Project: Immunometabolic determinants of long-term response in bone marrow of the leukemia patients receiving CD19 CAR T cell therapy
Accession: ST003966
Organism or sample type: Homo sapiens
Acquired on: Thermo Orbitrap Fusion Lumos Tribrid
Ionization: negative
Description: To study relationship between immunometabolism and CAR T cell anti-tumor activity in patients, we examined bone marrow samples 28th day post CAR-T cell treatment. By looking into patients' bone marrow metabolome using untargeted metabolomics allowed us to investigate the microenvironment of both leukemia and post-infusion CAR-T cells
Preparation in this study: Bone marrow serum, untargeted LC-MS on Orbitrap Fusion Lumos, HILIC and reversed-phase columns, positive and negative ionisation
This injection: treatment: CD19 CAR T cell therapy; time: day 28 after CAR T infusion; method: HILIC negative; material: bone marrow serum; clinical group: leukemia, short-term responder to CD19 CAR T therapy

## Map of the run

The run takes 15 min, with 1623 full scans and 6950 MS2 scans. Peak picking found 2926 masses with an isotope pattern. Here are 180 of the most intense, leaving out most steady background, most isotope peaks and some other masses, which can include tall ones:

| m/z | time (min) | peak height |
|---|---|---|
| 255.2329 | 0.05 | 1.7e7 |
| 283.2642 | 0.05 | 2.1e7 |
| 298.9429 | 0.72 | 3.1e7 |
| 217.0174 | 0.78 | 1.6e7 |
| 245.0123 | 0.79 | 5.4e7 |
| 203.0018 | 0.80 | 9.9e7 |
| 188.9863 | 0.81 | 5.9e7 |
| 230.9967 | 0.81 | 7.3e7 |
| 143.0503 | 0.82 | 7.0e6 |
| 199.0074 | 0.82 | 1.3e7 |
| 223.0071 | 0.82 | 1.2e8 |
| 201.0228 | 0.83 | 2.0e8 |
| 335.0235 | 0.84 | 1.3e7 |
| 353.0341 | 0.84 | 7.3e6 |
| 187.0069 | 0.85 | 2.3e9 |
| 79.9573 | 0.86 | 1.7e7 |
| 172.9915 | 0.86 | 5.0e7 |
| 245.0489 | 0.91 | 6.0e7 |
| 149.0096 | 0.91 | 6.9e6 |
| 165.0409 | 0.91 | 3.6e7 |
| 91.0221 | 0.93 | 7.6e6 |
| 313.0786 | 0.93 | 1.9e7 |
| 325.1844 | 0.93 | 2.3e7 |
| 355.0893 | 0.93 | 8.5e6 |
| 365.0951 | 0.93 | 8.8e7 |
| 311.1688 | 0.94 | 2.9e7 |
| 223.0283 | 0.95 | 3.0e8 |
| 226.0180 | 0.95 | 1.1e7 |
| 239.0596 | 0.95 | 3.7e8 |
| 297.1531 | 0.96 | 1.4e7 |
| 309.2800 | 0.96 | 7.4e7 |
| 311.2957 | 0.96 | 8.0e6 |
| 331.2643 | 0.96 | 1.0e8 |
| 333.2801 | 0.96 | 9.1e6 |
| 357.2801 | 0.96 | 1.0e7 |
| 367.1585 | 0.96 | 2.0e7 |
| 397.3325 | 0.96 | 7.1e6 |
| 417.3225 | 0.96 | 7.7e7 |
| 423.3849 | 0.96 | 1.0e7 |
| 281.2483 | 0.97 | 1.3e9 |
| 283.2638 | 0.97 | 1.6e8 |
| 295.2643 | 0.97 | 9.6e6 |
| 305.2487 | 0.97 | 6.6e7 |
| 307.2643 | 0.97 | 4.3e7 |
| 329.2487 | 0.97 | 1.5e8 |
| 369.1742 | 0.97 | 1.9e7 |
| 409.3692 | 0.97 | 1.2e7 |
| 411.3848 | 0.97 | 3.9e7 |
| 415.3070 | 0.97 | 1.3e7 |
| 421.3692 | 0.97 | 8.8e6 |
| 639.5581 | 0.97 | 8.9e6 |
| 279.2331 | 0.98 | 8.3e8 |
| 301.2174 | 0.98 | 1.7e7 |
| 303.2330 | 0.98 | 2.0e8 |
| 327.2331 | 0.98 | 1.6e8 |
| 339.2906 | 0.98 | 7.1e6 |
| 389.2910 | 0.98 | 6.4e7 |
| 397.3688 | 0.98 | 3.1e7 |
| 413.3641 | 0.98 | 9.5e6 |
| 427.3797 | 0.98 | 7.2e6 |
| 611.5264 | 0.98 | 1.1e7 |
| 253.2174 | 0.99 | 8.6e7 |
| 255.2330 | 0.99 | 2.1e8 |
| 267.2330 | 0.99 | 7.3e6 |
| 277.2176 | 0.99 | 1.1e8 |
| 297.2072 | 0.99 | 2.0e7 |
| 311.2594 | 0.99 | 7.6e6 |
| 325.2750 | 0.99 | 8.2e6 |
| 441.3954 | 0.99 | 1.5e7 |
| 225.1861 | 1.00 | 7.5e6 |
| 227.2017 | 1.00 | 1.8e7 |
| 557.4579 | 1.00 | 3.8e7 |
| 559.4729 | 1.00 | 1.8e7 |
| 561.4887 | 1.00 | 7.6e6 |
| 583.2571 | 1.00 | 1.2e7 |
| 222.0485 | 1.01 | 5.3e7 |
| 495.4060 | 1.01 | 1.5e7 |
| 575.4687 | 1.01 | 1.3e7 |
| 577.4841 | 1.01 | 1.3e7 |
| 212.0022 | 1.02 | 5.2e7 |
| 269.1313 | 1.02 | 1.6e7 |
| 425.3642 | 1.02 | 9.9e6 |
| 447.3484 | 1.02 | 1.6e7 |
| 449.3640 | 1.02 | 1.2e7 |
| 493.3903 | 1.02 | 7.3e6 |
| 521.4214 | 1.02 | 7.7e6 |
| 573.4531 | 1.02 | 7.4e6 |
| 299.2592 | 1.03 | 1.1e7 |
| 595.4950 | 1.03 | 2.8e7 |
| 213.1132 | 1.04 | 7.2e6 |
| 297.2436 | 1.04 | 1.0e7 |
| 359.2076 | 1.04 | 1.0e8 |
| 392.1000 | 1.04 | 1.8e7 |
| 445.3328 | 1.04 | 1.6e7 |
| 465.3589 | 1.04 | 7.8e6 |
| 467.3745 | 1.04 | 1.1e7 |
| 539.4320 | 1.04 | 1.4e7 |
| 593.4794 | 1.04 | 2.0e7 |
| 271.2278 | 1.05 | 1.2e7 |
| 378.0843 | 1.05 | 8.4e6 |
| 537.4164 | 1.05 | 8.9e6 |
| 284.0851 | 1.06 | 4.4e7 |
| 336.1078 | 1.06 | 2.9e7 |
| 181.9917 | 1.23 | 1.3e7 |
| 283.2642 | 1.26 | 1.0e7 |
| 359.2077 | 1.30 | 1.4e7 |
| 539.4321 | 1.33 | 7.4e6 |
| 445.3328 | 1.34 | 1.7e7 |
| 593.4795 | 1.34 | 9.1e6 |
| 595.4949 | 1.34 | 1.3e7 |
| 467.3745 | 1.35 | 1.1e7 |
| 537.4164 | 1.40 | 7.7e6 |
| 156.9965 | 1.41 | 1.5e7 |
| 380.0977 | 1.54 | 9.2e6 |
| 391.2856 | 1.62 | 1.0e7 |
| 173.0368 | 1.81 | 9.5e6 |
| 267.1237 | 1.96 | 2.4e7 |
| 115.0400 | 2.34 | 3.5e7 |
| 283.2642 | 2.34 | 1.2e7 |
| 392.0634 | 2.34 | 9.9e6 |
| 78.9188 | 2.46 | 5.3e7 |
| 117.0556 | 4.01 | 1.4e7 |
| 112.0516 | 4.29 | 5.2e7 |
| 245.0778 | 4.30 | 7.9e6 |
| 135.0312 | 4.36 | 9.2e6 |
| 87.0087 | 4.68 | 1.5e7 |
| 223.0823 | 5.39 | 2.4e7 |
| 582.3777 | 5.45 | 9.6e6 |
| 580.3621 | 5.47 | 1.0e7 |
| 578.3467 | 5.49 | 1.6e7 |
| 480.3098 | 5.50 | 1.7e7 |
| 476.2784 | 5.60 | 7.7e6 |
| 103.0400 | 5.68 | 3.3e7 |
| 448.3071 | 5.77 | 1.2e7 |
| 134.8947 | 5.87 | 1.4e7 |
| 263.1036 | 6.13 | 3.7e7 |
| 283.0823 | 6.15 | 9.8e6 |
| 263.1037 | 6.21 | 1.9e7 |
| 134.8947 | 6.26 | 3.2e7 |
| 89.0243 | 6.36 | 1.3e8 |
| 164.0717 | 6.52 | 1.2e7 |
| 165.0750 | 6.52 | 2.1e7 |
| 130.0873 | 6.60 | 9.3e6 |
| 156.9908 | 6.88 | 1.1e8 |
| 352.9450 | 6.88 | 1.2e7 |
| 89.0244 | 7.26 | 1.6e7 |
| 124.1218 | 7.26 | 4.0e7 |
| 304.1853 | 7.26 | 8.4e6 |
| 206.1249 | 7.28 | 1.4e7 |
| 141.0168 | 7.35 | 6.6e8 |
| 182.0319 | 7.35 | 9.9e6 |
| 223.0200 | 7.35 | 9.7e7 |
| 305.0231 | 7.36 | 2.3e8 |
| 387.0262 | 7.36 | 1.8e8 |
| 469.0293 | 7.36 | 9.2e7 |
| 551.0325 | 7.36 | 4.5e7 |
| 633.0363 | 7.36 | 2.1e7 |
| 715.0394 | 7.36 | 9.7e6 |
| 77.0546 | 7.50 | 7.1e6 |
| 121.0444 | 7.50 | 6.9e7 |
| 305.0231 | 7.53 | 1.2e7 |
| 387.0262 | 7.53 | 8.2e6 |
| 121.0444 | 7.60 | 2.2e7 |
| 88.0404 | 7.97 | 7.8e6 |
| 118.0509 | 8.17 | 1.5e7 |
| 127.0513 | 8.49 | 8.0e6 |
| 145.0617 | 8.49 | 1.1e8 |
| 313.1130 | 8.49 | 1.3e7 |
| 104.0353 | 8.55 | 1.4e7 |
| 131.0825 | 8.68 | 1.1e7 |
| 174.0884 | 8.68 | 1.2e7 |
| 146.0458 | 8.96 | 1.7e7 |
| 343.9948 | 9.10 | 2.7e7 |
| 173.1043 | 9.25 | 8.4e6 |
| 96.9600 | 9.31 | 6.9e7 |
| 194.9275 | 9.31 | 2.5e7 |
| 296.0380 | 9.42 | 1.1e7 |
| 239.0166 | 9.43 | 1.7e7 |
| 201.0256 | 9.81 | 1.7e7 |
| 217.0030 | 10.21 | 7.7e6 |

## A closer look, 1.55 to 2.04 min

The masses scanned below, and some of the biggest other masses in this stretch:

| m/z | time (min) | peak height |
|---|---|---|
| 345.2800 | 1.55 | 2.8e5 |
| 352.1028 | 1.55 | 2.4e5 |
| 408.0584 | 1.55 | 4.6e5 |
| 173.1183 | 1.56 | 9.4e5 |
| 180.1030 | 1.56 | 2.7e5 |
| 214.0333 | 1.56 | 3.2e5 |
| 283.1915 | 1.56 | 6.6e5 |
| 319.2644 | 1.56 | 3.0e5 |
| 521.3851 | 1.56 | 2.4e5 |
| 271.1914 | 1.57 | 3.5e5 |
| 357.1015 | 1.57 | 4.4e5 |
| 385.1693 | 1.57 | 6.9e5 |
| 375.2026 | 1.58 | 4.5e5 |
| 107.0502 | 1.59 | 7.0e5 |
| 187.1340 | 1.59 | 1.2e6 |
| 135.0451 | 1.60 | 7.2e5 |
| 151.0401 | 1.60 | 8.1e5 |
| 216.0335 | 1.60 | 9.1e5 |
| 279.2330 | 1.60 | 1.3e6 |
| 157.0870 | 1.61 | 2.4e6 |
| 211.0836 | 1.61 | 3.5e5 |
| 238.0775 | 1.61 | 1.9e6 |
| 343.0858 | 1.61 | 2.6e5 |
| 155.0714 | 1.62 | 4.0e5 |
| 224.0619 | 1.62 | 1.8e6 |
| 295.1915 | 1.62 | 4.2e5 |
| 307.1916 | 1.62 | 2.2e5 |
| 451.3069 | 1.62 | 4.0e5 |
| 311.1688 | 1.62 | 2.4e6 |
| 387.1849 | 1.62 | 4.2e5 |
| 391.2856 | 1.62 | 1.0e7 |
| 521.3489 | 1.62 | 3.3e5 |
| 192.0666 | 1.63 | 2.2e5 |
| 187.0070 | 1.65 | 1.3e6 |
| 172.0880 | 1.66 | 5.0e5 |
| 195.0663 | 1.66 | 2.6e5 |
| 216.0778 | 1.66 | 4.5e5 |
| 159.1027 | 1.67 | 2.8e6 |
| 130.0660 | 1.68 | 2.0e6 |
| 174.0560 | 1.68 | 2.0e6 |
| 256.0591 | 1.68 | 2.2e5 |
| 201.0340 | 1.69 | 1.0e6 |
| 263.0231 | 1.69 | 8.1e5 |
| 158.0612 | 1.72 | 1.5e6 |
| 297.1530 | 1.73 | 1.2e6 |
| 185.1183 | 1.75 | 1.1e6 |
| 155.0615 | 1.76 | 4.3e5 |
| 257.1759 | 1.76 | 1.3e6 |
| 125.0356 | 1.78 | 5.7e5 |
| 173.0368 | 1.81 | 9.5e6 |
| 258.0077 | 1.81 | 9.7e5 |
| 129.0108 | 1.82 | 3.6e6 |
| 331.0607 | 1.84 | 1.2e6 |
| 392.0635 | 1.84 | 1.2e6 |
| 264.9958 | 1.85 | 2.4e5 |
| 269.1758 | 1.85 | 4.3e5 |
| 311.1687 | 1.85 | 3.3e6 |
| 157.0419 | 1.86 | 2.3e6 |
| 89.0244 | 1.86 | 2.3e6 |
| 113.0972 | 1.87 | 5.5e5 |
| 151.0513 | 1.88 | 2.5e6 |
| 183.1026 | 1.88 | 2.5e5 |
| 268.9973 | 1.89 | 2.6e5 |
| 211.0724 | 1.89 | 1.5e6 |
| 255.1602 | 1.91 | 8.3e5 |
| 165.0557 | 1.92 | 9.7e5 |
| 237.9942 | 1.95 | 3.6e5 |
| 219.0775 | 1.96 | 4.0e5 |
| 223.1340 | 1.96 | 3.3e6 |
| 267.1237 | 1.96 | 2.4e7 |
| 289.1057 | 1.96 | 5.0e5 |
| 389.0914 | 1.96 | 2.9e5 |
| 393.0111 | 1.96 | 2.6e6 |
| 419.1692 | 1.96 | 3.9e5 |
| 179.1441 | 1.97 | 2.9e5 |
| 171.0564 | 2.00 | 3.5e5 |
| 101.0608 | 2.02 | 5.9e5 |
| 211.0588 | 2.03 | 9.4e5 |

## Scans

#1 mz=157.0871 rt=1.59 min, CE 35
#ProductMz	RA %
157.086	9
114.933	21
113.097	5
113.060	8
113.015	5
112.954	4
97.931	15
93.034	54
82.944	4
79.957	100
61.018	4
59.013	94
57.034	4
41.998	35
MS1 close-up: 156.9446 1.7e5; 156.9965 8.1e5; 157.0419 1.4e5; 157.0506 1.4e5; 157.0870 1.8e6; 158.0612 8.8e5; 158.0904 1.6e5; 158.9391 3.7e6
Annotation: C8H13O3-; most likely C8H14O3 as [M-H]-. No structure assigned.

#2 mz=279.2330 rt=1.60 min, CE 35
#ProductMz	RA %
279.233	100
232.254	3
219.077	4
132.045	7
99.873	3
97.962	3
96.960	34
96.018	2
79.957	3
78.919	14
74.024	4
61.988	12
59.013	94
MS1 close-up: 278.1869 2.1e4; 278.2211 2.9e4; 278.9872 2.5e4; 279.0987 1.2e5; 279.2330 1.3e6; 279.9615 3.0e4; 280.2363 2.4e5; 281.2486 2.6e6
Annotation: Composition C18H31O2-; not identified further. Estimated probability 0.95.

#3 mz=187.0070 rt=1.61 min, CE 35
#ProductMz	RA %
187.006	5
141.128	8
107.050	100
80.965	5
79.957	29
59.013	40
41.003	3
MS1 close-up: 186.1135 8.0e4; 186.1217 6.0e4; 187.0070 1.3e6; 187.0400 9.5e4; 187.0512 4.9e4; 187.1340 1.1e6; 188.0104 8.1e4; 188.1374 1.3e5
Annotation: C7H7O4S-; most likely C7H8O4S as [M-H]-. No structure assigned. Estimated probability 0.96. Class: Organic sulfuric acids and derivatives.
Chance of each structure for C7H8O4S [M-H]-:
p-Cresol sulfate, Cc1ccc(OS(=O)(=O)O)cc1: 46%
o-cresol sulfate, Cc1ccccc1OS(=O)(=O)O: 5%
none of these: 49%

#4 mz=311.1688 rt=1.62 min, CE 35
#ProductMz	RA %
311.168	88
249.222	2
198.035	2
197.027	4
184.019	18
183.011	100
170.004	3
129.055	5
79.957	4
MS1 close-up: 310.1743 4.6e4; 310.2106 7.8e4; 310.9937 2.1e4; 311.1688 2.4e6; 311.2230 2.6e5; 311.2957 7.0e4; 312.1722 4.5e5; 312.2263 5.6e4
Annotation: C17H27O3S-; most likely C17H28O3S as [M-H]-. No structure assigned. Estimated probability 0.99. Class: Benzene and substituted derivatives.
Chance of each structure for C17H28O3S [M-H]-:
4-undecan-3-ylbenzenesulfonic acid, CCCCCCCCC(CC)c1ccc(S(=O)(=O)O)cc1: 13%
4-undecan-6-ylbenzenesulfonic acid, CCCCCC(CCCCC)c1ccc(S(=O)(=O)O)cc1: 11%
C11-LAS, CCCCCCC(CCCC)c1ccc(S(=O)(=O)O)cc1: 7%
4-undecan-2-ylbenzenesulfonic acid, CCCCCCCCCC(C)c1ccc(S(=O)(=O)O)cc1: 7%
none of these: 62%

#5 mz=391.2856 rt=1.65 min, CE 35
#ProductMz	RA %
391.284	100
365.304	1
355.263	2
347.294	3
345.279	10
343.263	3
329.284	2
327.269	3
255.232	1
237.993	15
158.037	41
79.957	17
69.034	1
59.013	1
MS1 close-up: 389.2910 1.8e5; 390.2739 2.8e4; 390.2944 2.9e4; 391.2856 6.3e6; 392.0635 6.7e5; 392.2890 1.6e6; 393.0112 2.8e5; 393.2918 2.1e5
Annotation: Composition C24H39O4-; not identified further. Estimated probability 0.94. Class: Steroids and steroid derivatives.

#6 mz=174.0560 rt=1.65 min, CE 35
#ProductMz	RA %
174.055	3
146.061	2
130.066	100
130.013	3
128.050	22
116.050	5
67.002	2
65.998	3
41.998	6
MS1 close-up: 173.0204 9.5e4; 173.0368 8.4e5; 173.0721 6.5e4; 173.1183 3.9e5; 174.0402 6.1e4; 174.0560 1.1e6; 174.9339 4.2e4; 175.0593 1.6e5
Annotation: Composition C10H8NO2-; not identified further. Estimated probability 1.00. Class: Indoles and derivatives.

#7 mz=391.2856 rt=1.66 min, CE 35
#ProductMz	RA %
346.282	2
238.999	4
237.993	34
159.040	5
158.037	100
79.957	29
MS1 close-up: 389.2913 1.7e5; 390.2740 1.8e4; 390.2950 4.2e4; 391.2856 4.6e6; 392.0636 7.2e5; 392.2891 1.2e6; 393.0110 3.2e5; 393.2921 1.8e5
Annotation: Composition C24H39O4-; not identified further. Estimated probability 0.94. Class: Steroids and steroid derivatives.

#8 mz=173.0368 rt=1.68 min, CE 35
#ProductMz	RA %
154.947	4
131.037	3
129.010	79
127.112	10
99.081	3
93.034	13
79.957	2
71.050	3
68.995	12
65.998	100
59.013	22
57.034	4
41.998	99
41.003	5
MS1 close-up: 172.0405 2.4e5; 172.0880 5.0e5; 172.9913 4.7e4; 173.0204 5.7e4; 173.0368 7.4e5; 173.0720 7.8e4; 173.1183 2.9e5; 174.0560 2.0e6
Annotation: C6H6FN2O3-; most likely C6H7FN2O3 as [M-H]-. No structure assigned. Estimated probability 0.96. Class: Diazines.
Chance of each structure for C6H7FN2O3 [M-H]-:
CC(O)n1cc(F)c(=O)[nH]c1=O (in silico): 13%
5-fluoro-1-(2-hydroxyethyl)pyrimidine-2,4-dione, O=c1[nH]c(=O)n(CCO)cc1F: 12%
O=c1[nH]c(OCCO)ncc1F (in silico): 3%
none of these: 72%

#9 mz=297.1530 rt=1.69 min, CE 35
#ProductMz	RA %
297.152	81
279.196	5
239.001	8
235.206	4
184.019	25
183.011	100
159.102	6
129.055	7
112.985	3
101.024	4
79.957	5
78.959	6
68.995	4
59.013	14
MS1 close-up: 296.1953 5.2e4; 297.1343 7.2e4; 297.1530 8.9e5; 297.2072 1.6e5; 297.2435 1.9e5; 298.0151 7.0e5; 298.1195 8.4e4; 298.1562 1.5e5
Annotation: C16H25O3S-; most likely C16H26O3S as [M-H]-. No structure assigned. Estimated probability 0.94. Class: Benzene and substituted derivatives.
Chance of each structure for C16H26O3S [M-H]-:
4-decan-3-ylbenzenesulfonic acid, CCCCCCCC(CC)c1ccc(S(=O)(=O)O)cc1: 11%
4-decan-2-ylbenzenesulfonic acid, CCCCCCCCC(C)c1ccc(S(=O)(=O)O)cc1: 7%
4-decylbenzenesulfonic acid, CCCCCCCCCCc1ccc(S(=O)(=O)O)cc1: 5%
4-decan-5-ylbenzenesulfonic acid, CCCCCC(CCCC)c1ccc(S(=O)(=O)O)cc1: 4%
C10-LAS, CCCCCCC(CCC)c1ccc(S(=O)(=O)O)cc1: 4%
none of these: 69%

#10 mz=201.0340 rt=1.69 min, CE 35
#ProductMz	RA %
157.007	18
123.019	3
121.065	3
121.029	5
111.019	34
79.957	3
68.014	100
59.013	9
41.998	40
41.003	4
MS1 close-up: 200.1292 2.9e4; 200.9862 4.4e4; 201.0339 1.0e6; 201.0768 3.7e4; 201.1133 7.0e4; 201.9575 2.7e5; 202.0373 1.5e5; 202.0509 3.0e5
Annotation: C7H9N2O3S-; most likely C7H10N2O3S as [M-H]-. No structure assigned. Estimated probability 0.95.

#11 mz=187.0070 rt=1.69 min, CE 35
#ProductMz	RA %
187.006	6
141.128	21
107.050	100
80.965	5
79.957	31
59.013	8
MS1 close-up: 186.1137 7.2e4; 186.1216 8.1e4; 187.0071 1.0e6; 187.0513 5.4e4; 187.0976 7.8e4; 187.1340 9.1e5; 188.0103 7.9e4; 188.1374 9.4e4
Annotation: C7H7O4S-; most likely C7H8O4S as [M-H]-. No structure assigned. Estimated probability 0.98. Class: Organic sulfuric acids and derivatives.
Chance of each structure for C7H8O4S [M-H]-:
p-Cresol sulfate, Cc1ccc(OS(=O)(=O)O)cc1: 47%
o-cresol sulfate, Cc1ccccc1OS(=O)(=O)O: 5%
none of these: 48%

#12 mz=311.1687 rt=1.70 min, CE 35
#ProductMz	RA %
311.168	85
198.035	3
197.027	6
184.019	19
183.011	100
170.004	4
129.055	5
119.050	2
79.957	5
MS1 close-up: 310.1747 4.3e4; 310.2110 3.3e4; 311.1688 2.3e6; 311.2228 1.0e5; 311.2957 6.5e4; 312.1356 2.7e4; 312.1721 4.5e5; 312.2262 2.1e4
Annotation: C17H27O3S-; most likely C17H28O3S as [M-H]-. No structure assigned. Estimated probability 0.99. Class: Benzene and substituted derivatives.
Chance of each structure for C17H28O3S [M-H]-:
4-undecan-3-ylbenzenesulfonic acid, CCCCCCCCC(CC)c1ccc(S(=O)(=O)O)cc1: 13%
4-undecan-6-ylbenzenesulfonic acid, CCCCCC(CCCCC)c1ccc(S(=O)(=O)O)cc1: 11%
C11-LAS, CCCCCCC(CCCC)c1ccc(S(=O)(=O)O)cc1: 7%
4-undecan-2-ylbenzenesulfonic acid, CCCCCCCCCC(C)c1ccc(S(=O)(=O)O)cc1: 7%
none of these: 62%

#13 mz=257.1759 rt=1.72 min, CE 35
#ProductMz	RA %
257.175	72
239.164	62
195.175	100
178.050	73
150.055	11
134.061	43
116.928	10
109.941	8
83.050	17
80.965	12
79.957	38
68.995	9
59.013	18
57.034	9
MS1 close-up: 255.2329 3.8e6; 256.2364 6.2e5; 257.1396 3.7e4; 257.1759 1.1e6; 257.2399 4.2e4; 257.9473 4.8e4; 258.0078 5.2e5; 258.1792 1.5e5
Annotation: C14H25O4-; most likely C14H26O4 as [M-H]-. No structure assigned. Estimated probability 1.00. Class: Fatty Acyls.
Chance of each structure for C14H26O4 [M-H]-:
Tetradecanedioic acid, O=C(O)CCCCCCCCCCCCC(=O)O: 12%
none of these: 88%

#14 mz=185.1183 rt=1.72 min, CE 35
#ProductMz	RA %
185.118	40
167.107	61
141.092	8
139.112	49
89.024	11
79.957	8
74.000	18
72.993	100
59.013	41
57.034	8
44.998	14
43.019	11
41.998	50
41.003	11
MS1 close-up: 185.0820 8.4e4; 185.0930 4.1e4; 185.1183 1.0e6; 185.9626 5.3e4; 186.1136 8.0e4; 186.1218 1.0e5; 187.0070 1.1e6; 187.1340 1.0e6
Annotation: Composition C10H17O3-; not identified further. Estimated probability 1.00.

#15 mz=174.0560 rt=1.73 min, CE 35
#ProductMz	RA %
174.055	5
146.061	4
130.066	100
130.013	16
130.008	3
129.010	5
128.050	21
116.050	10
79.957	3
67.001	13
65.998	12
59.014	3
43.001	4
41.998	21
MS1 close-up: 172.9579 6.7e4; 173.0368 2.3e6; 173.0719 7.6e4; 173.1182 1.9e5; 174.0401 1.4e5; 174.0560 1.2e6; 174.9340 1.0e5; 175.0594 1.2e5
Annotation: Composition C10H8NO2-; not identified further. Estimated probability 1.00.

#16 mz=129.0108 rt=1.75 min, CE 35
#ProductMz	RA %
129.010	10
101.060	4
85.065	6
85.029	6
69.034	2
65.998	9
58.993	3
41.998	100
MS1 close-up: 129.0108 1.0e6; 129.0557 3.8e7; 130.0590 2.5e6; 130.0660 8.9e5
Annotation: 5-Fluorouracil, O=c1[nH]cc(F)c(=O)[nH]1; C4H3FN2O2, [M-H]-. No standard was run. Estimated probability 1.00.

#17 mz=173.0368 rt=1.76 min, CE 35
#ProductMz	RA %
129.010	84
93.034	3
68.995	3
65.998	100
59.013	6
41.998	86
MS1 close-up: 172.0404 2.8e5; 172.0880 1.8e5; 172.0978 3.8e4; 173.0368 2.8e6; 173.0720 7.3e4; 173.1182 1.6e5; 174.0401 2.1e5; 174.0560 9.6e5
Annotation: C6H6FN2O3-; most likely C6H7FN2O3 as [M-H]-. No structure assigned. Estimated probability 0.97. Class: Diazines.
Chance of each structure for C6H7FN2O3 [M-H]-:
CC(O)n1cc(F)c(=O)[nH]c1=O (in silico): 13%
5-fluoro-1-(2-hydroxyethyl)pyrimidine-2,4-dione, O=c1[nH]c(=O)n(CCO)cc1F: 12%
O=c1[nH]c(OCCO)ncc1F (in silico): 3%
none of these: 72%

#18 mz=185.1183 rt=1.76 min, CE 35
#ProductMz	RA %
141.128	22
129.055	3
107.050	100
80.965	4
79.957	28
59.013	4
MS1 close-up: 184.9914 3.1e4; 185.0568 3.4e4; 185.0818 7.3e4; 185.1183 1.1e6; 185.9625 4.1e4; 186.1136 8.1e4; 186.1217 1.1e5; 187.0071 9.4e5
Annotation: Composition C10H17O3-; not identified further. Estimated probability 0.96.

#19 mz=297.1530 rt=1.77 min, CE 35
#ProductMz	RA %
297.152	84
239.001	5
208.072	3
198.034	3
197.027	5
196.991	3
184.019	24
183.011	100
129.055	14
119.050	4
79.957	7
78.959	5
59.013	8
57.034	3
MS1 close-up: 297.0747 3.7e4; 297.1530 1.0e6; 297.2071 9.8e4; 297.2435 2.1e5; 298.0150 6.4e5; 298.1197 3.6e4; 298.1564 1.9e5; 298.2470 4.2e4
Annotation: C16H25O3S-; most likely C16H26O3S as [M-H]-. No structure assigned. Estimated probability 0.94. Class: Benzene and substituted derivatives.
Chance of each structure for C16H26O3S [M-H]-:
4-decan-3-ylbenzenesulfonic acid, CCCCCCCC(CC)c1ccc(S(=O)(=O)O)cc1: 11%
4-decan-2-ylbenzenesulfonic acid, CCCCCCCCC(C)c1ccc(S(=O)(=O)O)cc1: 7%
4-decylbenzenesulfonic acid, CCCCCCCCCCc1ccc(S(=O)(=O)O)cc1: 5%
4-decan-5-ylbenzenesulfonic acid, CCCCCC(CCCC)c1ccc(S(=O)(=O)O)cc1: 4%
C10-LAS, CCCCCCC(CCC)c1ccc(S(=O)(=O)O)cc1: 4%
none of these: 69%

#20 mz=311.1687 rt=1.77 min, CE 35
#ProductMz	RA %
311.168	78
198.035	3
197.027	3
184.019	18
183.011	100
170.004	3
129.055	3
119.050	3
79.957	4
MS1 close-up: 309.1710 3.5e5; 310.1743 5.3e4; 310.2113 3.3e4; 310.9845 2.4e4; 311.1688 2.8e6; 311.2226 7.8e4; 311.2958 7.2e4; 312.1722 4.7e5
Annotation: C17H27O3S-; most likely C17H28O3S as [M-H]-. No structure assigned. Estimated probability 0.99. Class: Benzene and substituted derivatives.
Chance of each structure for C17H28O3S [M-H]-:
4-undecan-3-ylbenzenesulfonic acid, CCCCCCCCC(CC)c1ccc(S(=O)(=O)O)cc1: 13%
4-undecan-6-ylbenzenesulfonic acid, CCCCCC(CCCCC)c1ccc(S(=O)(=O)O)cc1: 11%
C11-LAS, CCCCCCC(CCCC)c1ccc(S(=O)(=O)O)cc1: 7%
4-undecan-2-ylbenzenesulfonic acid, CCCCCCCCCC(C)c1ccc(S(=O)(=O)O)cc1: 7%
none of these: 62%

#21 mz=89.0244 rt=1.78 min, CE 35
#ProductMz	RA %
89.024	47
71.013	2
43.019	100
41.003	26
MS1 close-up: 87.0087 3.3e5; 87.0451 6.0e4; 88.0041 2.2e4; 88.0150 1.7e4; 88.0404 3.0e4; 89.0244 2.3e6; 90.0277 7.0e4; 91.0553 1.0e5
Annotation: Composition C3H5O3-; not identified further. Estimated probability 1.00.

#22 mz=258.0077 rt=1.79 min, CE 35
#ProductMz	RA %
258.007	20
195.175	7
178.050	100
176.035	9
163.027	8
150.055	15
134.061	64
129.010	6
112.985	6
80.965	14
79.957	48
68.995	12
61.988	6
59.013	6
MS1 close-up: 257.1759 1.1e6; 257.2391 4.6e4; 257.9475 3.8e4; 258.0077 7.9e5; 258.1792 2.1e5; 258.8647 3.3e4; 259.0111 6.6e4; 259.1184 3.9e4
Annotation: Composition C9H8NO6S-; not identified further. Estimated probability 0.99.

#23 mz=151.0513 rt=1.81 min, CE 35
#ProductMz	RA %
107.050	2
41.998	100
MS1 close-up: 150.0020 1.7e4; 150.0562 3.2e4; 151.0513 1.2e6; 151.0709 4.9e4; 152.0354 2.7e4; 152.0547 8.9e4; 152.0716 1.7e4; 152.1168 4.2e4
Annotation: C7H7N2O2-; most likely C7H8N2O2 as [M-H]-. No structure assigned. Estimated probability 0.96.

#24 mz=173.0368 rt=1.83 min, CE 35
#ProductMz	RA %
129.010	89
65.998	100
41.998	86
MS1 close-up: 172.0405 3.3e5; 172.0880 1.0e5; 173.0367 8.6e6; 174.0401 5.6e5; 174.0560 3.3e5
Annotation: C6H6FN2O3-; most likely C6H7FN2O3 as [M-H]-. No structure assigned. Estimated probability 0.97. Class: Diazines.
Chance of each structure for C6H7FN2O3 [M-H]-:
CC(O)n1cc(F)c(=O)[nH]c1=O (in silico): 13%
5-fluoro-1-(2-hydroxyethyl)pyrimidine-2,4-dione, O=c1[nH]c(=O)n(CCO)cc1F: 12%
O=c1[nH]c(OCCO)ncc1F (in silico): 3%
none of these: 72%

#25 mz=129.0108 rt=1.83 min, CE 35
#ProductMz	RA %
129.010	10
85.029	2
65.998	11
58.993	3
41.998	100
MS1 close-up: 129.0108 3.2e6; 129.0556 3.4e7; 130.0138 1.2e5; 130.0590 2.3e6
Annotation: 5-Fluorouracil, O=c1[nH]cc(F)c(=O)[nH]1; C4H3FN2O2, [M-H]-. No standard was run. Estimated probability 1.00.

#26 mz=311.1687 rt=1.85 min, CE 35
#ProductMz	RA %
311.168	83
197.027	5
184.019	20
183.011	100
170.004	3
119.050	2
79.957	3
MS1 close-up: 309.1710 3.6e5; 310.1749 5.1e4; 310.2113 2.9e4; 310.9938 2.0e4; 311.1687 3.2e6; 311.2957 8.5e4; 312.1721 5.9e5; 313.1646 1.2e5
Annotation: C17H27O3S-; most likely C17H28O3S as [M-H]-. No structure assigned. Estimated probability 0.99. Class: Benzene and substituted derivatives.
Chance of each structure for C17H28O3S [M-H]-:
4-undecan-3-ylbenzenesulfonic acid, CCCCCCCCC(CC)c1ccc(S(=O)(=O)O)cc1: 13%
4-undecan-6-ylbenzenesulfonic acid, CCCCCC(CCCCC)c1ccc(S(=O)(=O)O)cc1: 11%
C11-LAS, CCCCCCC(CCCC)c1ccc(S(=O)(=O)O)cc1: 7%
4-undecan-2-ylbenzenesulfonic acid, CCCCCCCCCC(C)c1ccc(S(=O)(=O)O)cc1: 7%
none of these: 62%

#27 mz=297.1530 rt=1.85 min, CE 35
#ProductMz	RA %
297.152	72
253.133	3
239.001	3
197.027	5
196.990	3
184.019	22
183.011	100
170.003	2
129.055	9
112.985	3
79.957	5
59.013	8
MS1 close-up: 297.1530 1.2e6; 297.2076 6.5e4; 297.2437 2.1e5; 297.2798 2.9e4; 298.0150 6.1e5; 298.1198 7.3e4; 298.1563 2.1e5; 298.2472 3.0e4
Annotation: C16H25O3S-; most likely C16H26O3S as [M-H]-. No structure assigned. Estimated probability 0.97. Class: Benzene and substituted derivatives.
Chance of each structure for C16H26O3S [M-H]-:
4-decan-3-ylbenzenesulfonic acid, CCCCCCCC(CC)c1ccc(S(=O)(=O)O)cc1: 12%
4-decan-2-ylbenzenesulfonic acid, CCCCCCCCC(C)c1ccc(S(=O)(=O)O)cc1: 7%
4-decylbenzenesulfonic acid, CCCCCCCCCCc1ccc(S(=O)(=O)O)cc1: 5%
4-decan-5-ylbenzenesulfonic acid, CCCCCC(CCCC)c1ccc(S(=O)(=O)O)cc1: 4%
C10-LAS, CCCCCCC(CCC)c1ccc(S(=O)(=O)O)cc1: 4%
none of these: 68%

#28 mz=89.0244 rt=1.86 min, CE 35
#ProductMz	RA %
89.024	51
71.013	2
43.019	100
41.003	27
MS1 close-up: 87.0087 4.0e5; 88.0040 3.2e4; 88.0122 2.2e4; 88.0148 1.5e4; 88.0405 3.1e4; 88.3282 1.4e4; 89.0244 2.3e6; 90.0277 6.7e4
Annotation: Composition C3H5O3-; not identified further. Estimated probability 1.00.

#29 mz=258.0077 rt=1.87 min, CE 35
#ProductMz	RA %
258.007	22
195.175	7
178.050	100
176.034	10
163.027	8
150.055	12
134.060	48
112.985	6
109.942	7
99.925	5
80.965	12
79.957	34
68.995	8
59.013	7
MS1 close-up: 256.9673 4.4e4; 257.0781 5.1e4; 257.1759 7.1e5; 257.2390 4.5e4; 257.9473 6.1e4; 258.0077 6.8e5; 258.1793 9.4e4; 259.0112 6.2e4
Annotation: Composition C9H8NO6S-; not identified further. Estimated probability 0.99.

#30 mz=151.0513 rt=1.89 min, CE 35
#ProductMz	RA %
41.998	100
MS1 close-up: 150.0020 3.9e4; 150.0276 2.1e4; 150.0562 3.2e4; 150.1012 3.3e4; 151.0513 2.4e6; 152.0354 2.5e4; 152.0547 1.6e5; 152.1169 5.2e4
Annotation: C7H7N2O2-; most likely C7H8N2O2 as [M-H]-. No structure assigned. Estimated probability 0.96.

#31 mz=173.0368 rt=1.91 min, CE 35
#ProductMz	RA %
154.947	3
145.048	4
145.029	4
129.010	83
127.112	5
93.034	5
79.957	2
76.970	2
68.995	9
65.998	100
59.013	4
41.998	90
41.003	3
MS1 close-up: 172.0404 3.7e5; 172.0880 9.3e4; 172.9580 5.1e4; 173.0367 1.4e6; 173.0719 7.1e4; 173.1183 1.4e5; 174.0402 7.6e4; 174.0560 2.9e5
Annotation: C6H6FN2O3-; most likely C6H7FN2O3 as [M-H]-. No structure assigned. Estimated probability 0.97. Class: Diazines.
Chance of each structure for C6H7FN2O3 [M-H]-:
CC(O)n1cc(F)c(=O)[nH]c1=O (in silico): 13%
5-fluoro-1-(2-hydroxyethyl)pyrimidine-2,4-dione, O=c1[nH]c(=O)n(CCO)cc1F: 12%
O=c1[nH]c(OCCO)ncc1F (in silico): 3%
none of these: 72%

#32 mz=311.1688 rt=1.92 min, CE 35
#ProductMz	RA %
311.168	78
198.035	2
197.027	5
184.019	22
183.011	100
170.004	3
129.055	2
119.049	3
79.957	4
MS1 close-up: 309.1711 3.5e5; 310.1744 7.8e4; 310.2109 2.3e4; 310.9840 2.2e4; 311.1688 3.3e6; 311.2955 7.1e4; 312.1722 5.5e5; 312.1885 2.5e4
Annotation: C17H27O3S-; most likely C17H28O3S as [M-H]-. No structure assigned. Estimated probability 0.99. Class: Benzene and substituted derivatives.
Chance of each structure for C17H28O3S [M-H]-:
4-undecan-3-ylbenzenesulfonic acid, CCCCCCCCC(CC)c1ccc(S(=O)(=O)O)cc1: 13%
4-undecan-6-ylbenzenesulfonic acid, CCCCCC(CCCCC)c1ccc(S(=O)(=O)O)cc1: 11%
C11-LAS, CCCCCCC(CCCC)c1ccc(S(=O)(=O)O)cc1: 7%
4-undecan-2-ylbenzenesulfonic acid, CCCCCCCCCC(C)c1ccc(S(=O)(=O)O)cc1: 7%
none of these: 62%

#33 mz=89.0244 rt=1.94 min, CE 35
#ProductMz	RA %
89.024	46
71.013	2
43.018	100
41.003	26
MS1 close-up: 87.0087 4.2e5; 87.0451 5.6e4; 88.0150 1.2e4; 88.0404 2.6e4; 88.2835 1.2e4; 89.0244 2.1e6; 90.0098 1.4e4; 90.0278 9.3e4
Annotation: Composition C3H5O3-; not identified further. Estimated probability 1.00.

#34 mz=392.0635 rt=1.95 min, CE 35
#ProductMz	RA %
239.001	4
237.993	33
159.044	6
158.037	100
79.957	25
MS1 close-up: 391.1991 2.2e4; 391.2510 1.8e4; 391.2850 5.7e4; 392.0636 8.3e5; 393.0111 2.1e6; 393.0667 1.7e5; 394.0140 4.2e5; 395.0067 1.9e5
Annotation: C18H18NO5S2-; most likely C18H19NO5S2 as [M-H]-. No structure assigned. Estimated probability 0.78.
Chance of each structure for C18H19NO5S2 [M-H]-:
CNCCC(Oc1cccc2c(OS(=O)(=O)O)cccc12)c1cccs1 (in silico): 15%
none of these: 85%

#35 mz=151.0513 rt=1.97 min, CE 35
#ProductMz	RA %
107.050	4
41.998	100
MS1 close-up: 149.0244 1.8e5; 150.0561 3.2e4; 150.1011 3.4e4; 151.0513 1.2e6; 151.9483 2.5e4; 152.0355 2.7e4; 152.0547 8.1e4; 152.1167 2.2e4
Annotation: C7H7N2O2-; most likely C7H8N2O2 as [M-H]-. No structure assigned. Estimated probability 0.96.

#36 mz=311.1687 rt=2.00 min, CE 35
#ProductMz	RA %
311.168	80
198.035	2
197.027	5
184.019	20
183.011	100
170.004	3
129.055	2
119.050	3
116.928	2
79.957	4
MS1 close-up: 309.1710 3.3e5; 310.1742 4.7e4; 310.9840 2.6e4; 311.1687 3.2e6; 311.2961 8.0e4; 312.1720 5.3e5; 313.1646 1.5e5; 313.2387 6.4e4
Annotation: C17H27O3S-; most likely C17H28O3S as [M-H]-. No structure assigned. Estimated probability 0.99. Class: Benzene and substituted derivatives.
Chance of each structure for C17H28O3S [M-H]-:
4-undecan-3-ylbenzenesulfonic acid, CCCCCCCCC(CC)c1ccc(S(=O)(=O)O)cc1: 13%
4-undecan-6-ylbenzenesulfonic acid, CCCCCC(CCCCC)c1ccc(S(=O)(=O)O)cc1: 11%
C11-LAS, CCCCCCC(CCCC)c1ccc(S(=O)(=O)O)cc1: 7%
4-undecan-2-ylbenzenesulfonic acid, CCCCCCCCCC(C)c1ccc(S(=O)(=O)O)cc1: 7%
none of these: 62%

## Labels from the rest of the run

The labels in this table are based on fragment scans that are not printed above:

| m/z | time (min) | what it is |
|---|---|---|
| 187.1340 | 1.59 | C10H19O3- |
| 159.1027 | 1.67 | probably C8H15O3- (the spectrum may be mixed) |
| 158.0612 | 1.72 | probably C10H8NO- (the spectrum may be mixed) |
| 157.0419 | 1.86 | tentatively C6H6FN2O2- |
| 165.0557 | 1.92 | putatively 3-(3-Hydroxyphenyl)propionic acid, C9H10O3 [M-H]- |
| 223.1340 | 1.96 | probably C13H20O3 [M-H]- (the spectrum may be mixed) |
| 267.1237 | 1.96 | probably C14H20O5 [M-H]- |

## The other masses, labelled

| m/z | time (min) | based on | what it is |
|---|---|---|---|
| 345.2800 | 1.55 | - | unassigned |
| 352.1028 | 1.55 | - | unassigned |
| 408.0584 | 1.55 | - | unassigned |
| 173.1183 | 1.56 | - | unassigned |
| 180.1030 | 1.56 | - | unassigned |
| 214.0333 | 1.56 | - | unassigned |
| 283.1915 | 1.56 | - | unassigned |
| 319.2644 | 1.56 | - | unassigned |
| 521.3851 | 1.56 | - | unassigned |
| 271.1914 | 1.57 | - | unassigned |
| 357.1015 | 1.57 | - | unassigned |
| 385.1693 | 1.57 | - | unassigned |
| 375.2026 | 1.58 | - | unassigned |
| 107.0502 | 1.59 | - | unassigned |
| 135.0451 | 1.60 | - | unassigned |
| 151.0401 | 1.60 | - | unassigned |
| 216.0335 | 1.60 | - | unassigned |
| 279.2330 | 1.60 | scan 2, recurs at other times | C18H31O2- (perhaps background, or a peak's tail) |
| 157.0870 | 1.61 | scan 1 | probably C8H14O3 [M-H]- |
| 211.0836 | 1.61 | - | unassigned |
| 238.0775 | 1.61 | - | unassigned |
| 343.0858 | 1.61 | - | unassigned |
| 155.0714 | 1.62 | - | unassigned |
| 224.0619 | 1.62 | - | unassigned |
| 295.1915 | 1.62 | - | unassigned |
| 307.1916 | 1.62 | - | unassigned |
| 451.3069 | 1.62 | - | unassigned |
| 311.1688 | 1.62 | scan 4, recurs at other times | probably C17H28O3S [M-H]- (perhaps background, or a peak's tail) |
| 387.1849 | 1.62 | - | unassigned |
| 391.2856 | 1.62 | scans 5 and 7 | C24H39O4- |
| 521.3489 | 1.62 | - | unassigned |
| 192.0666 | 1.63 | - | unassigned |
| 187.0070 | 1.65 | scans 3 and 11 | probably C7H8O4S [M-H]- |
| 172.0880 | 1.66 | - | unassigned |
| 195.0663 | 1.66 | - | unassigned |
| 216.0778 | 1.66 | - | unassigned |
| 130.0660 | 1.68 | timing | probably an in-source fragment of the molecule that gives 174.0560 (C10H8NO2-) |
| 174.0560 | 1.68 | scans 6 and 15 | C10H8NO2- |
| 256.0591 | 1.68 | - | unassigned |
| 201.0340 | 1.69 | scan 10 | probably C7H10N2O3S [M-H]- |
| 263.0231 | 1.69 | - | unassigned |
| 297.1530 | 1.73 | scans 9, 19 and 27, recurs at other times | probably C16H26O3S [M-H]- (perhaps background, or a peak's tail) |
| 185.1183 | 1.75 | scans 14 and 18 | C10H17O3- |
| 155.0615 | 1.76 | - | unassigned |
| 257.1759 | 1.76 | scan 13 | probably C14H26O4 [M-H]- |
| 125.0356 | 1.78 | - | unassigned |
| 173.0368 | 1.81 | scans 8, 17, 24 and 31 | probably C6H7FN2O3 [M-H]- |
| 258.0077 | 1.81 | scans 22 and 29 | C9H8NO6S- |
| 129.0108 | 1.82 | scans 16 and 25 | 5-Fluorouracil, C4H3FN2O2 [M-H]- |
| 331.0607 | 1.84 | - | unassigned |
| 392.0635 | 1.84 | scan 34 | probably C18H19NO5S2 [M-H]- |
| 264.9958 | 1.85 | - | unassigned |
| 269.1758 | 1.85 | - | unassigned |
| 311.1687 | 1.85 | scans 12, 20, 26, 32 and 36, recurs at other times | probably C17H28O3S [M-H]- (perhaps background, or a peak's tail) |
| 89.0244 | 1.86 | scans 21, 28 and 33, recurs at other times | C3H5O3- (perhaps background, or a peak's tail) |
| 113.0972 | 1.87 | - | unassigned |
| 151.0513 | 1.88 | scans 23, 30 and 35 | probably C7H8N2O2 [M-H]- |
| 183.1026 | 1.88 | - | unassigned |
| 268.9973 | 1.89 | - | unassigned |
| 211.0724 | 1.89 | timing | probably [M+CH3COO]- of the molecule that gives 151.0513 (C7H8N2O2) |
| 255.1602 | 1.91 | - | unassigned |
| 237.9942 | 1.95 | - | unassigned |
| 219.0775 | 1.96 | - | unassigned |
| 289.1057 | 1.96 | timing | probably [M+Na-2H]- of the molecule that gives 267.1237 (C14H20O5) |
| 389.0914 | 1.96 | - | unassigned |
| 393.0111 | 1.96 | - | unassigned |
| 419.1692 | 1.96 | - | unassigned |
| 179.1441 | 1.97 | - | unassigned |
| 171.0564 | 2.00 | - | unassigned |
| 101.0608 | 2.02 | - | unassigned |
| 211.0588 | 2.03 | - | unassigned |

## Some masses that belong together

- At 1.88 min, 2 masses probably come from one molecule, C7H8N2O2: 151.0513 [M-H]- and 211.0724 [M+CH3COO]-.
- At 1.96 min, 2 masses probably come from one molecule, C14H20O5: 267.1237 [M-H]- and 289.1057 [M+Na-2H]-.